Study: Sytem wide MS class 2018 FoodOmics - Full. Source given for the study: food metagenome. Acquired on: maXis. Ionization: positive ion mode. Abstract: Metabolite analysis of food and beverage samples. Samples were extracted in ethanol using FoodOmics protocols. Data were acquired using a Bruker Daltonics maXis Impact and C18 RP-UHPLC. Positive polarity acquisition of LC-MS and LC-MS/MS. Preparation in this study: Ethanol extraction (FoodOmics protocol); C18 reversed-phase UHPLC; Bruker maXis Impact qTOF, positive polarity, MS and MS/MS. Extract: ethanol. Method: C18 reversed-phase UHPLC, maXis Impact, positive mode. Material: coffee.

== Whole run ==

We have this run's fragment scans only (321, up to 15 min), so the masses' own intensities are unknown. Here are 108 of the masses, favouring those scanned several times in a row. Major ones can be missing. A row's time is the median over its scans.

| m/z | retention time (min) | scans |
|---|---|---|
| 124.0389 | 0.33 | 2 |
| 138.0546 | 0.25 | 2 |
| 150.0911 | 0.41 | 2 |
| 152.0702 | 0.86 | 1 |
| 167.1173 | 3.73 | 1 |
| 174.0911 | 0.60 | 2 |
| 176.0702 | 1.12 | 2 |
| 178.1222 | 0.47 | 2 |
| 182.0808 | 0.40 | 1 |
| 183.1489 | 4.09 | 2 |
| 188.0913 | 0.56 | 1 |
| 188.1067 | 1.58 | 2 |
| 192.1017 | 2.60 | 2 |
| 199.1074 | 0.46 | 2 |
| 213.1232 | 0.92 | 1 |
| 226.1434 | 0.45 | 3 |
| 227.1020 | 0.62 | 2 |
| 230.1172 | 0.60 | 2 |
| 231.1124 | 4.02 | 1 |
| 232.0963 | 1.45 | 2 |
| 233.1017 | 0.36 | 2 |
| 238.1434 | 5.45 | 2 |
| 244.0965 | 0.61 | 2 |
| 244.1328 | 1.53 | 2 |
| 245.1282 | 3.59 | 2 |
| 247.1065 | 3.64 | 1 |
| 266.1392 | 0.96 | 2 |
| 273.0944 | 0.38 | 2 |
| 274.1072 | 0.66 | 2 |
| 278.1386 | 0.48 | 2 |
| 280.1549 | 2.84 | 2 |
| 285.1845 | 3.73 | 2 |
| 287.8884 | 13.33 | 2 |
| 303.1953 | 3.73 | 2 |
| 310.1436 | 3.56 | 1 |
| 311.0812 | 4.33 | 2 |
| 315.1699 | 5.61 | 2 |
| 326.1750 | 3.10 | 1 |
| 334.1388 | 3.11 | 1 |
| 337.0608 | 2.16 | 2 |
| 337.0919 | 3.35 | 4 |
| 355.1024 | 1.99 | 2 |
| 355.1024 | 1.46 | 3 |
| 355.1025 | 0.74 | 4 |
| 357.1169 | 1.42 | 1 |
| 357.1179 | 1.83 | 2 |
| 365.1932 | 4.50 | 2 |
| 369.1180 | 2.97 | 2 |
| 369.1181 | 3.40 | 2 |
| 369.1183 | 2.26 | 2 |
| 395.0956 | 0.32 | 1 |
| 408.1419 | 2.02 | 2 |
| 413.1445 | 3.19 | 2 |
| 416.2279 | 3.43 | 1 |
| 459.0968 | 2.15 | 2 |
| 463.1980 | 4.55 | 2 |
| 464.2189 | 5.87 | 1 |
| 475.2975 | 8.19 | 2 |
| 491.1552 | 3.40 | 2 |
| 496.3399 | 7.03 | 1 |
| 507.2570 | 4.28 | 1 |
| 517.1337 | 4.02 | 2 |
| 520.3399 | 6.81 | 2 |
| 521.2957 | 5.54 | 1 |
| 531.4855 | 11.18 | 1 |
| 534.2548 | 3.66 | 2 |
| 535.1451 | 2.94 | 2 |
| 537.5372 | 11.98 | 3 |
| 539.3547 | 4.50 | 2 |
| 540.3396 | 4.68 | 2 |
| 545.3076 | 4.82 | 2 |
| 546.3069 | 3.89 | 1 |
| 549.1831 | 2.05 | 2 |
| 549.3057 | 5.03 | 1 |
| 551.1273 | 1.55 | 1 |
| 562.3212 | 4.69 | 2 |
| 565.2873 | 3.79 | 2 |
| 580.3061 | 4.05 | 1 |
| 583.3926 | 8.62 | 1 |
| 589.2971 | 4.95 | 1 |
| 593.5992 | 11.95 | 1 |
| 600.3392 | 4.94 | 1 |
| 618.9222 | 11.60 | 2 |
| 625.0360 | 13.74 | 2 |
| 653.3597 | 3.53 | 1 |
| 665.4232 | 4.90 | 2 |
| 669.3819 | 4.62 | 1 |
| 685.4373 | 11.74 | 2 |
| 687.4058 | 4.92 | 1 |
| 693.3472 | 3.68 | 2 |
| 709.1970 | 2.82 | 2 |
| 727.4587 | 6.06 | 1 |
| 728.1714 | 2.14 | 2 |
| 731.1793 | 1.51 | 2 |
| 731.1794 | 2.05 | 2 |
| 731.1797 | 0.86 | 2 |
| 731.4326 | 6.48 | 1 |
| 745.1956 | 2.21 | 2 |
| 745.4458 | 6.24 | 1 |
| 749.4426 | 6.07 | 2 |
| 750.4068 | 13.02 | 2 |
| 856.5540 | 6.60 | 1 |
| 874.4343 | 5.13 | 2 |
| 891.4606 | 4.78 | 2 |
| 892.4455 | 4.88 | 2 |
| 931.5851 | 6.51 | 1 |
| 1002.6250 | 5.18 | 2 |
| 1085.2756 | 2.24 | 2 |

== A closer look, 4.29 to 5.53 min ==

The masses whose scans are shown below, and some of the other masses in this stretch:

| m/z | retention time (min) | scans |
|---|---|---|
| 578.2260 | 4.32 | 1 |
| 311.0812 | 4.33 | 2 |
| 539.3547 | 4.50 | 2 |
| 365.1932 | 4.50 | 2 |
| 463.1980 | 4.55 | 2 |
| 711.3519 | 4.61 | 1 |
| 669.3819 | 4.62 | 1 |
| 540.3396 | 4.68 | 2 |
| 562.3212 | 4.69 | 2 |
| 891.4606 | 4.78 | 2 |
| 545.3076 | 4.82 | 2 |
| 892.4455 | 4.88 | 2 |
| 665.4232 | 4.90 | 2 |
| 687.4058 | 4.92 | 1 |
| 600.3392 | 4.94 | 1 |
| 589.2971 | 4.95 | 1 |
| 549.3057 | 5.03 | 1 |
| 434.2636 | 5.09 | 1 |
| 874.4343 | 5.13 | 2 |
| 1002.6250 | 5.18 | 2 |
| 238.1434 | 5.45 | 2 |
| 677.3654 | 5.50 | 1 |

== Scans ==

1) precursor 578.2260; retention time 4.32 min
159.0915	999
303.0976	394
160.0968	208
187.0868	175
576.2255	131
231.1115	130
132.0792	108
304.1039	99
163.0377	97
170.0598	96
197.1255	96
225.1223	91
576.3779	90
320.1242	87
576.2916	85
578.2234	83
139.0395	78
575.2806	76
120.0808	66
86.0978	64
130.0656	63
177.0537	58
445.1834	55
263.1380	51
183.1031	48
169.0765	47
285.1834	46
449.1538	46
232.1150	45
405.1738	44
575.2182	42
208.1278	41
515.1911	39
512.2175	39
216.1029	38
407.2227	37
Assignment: Ion C29H32N5O8+, likely [M+H]+ of C29H31N5O8; structure open. Likely class: Polypeptides.
Possible structures for C29H31N5O8 [M+H]+ (probability): O=C(O)CC(NC(=O)C(Cc1c[nH]c2ccccc12)NC(=O)C(Cc1ccccc1)NC(=O)C1CCC(=O)N1)C(=O)O (in silico), p=0.12; something else, p=0.88
Annotated peaks: 120.0808: C8H10N+; 130.0656: C9H8N+; 139.0395: C7H7O3+; 159.0915: C10H11N2+; 163.0377: C9H7O3+; 169.0765: C11H9N2+; 170.0598: C11H8NO+; 177.0537: C10H9O3+; 187.0868: C11H11N2O+; 208.1278: C7H18N3O4+; 225.1223: C11H17N2O3+; 231.1115: C13H15N2O2+; 263.1380: C14H19N2O3+; 285.1834: C19H25O2+; 303.0976: C15H15N2O5+; 320.1242: C15H18N3O5+; 405.1738: C19H25N4O6+ loss of C10H7NO2; 578.2234: precursor

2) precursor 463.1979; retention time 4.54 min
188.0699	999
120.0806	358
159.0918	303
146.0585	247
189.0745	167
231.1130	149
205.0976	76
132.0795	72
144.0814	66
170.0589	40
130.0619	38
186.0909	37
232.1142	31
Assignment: The ion is C25H27N4O5+. Likely class: Carboxylic acids and derivatives.
Annotated peaks: 120.0806: C8H10N+; 132.0795: C9H10N+; 144.0814: C10H10N+; 146.0585: C7H6N4+•; 159.0918: C10H11N2+; 170.0589: C11H8NO+; 188.0699: C11H10NO2+; 205.0976: C11H13N2O2+; 231.1130: C13H15N2O2+

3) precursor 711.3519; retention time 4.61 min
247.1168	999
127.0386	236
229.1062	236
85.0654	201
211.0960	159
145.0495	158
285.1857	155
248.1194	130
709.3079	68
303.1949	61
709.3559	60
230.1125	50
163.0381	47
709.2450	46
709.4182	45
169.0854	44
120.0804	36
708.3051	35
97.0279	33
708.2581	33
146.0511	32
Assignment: Tentative formulas, best first: C43H51O9+ 0.42. Low-mass fragments fit 85.0654 C5H9O+.

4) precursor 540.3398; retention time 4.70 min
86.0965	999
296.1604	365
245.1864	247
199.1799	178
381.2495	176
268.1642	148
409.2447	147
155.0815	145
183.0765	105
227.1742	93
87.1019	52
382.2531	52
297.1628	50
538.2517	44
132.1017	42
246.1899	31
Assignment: Ion C26H46N5O7+, likely [M+H]+ of C26H45N5O7; structure open.
Annotated peaks: 86.0965: C5H12N+; 132.1017: C6H14NO2+; 155.0815: C7H11N2O2+; 183.0765: C8H11N2O3+; 199.1799: C11H23N2O+; 227.1742: C12H23N2O2+; 245.1864: C12H25N2O3+; 268.1642: C13H22N3O3+; 296.1604: C14H22N3O4+; 381.2495: C19H33N4O4+ loss of C7H13NO3; 409.2447: C20H33N4O5+ loss of C6H13NO2

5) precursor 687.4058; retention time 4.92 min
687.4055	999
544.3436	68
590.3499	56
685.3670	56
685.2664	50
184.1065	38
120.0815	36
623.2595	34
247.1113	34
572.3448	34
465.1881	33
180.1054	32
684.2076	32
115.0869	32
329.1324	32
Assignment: Ion C33H56N6NaO8+, likely [M+Na]+ of C33H56N6O8; structure open. Another ion of the same compound would help confirm this.
Annotated peaks: 115.0869: C5H11N2O+; 120.0815: C8H10N+; 572.3448: C30H46N5O6+; 590.3499: C28H49N5NaO7+ loss of C5H7NO; 687.4055: precursor

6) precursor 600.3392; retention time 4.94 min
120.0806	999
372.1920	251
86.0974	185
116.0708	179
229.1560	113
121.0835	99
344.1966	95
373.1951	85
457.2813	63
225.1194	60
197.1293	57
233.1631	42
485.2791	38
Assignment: Ion C31H46N5O7+, likely [M+H]+ of C31H45N5O7; structure open. Likely class: Polypeptides.
Possible structures for C31H45N5O7 [M+H]+ (probability): CCC(C)C(NC(=O)C(Cc1ccccc1)NC(=O)C(CC(C)C)NC(=O)C1CCC(=O)N1)C(=O)N1CCCC1C(=O)O (in silico), p=0.09; CCC(C)C(NC(=O)C1CCC(=O)N1)C(=O)NC(Cc1ccccc1)C(=O)NC(C(=O)N1CCCC1C(=O)O)C(C)CC (in silico), p=0.07; something else, p=0.84
Annotated peaks: 116.0708: C5H10NO2+; 120.0806: C8H10N+; 225.1194: C6H17N4O5+; 229.1560: C14H19N3+•; 344.1966: C19H26N3O3+; 372.1920: C20H26N3O4+

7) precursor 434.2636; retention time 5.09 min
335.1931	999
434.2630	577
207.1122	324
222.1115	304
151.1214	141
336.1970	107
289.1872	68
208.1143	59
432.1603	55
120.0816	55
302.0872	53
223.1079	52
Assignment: Ion C21H37N3NaO5+, likely [M+Na]+ of C21H37N3O5; structure open.
Annotated peaks: 207.1122: C11H15N2O2+; 222.1115: C12H16NO3+; 289.1872: C15H26N2NaO2+ loss of C6H11NO3; 335.1931: C16H28N2NaO4+ loss of C5H9NO; 434.2630: precursor

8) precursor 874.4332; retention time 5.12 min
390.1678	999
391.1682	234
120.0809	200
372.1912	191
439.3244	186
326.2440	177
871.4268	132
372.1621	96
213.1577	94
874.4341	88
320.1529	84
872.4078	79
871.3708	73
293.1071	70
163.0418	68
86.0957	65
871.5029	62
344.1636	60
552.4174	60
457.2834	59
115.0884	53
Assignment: Low-mass fragments fit 120.0809 C8H10N+, 86.0957 C5H12N+. Commonly read as 120.0809 (phenylalanine immonium), though other structures fit.

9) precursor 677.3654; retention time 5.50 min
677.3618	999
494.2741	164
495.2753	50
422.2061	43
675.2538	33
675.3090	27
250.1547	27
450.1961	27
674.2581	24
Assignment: Ion formula probably C34H50N6NaO7+.

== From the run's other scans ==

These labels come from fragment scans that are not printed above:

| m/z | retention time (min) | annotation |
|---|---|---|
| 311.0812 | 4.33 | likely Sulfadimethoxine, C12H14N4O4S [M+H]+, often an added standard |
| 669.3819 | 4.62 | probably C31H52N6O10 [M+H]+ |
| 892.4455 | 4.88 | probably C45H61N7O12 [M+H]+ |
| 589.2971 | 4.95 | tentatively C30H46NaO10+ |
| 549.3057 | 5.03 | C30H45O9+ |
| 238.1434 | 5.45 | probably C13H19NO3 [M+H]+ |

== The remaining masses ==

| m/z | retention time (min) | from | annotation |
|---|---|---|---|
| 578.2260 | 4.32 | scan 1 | probably C29H31N5O8 [M+H]+ |
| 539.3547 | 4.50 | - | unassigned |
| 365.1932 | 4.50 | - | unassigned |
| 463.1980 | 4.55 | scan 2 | C25H27N4O5+ |
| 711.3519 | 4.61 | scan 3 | unassigned |
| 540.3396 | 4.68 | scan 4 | probably C26H45N5O7 [M+H]+ |
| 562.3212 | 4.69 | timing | probably [M+Na]+ of the molecule that gives 540.3396 (C26H45N5O7) |
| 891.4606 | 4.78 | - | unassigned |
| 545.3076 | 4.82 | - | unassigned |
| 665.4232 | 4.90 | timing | probably [M+H]+ of the molecule that gives 687.4058 (C33H56N6O8) |
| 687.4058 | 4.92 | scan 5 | probably C33H56N6O8 [M+Na]+ |
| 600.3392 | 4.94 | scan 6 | probably C31H45N5O7 [M+H]+ |
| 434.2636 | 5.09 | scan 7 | probably C21H37N3O5 [M+Na]+ |
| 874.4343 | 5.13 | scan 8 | unassigned |
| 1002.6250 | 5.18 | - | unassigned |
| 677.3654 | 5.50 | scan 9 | tentatively C34H50N6NaO7+ |

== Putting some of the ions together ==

- At 4.68 min, 2 masses probably come from one molecule, C26H45N5O7: 540.3396 [M+H]+ and 562.3212 [M+Na]+.
- At 4.92 min, 2 masses probably come from one molecule, C33H56N6O8: 687.4058 [M+Na]+ and 665.4232 [M+H]+.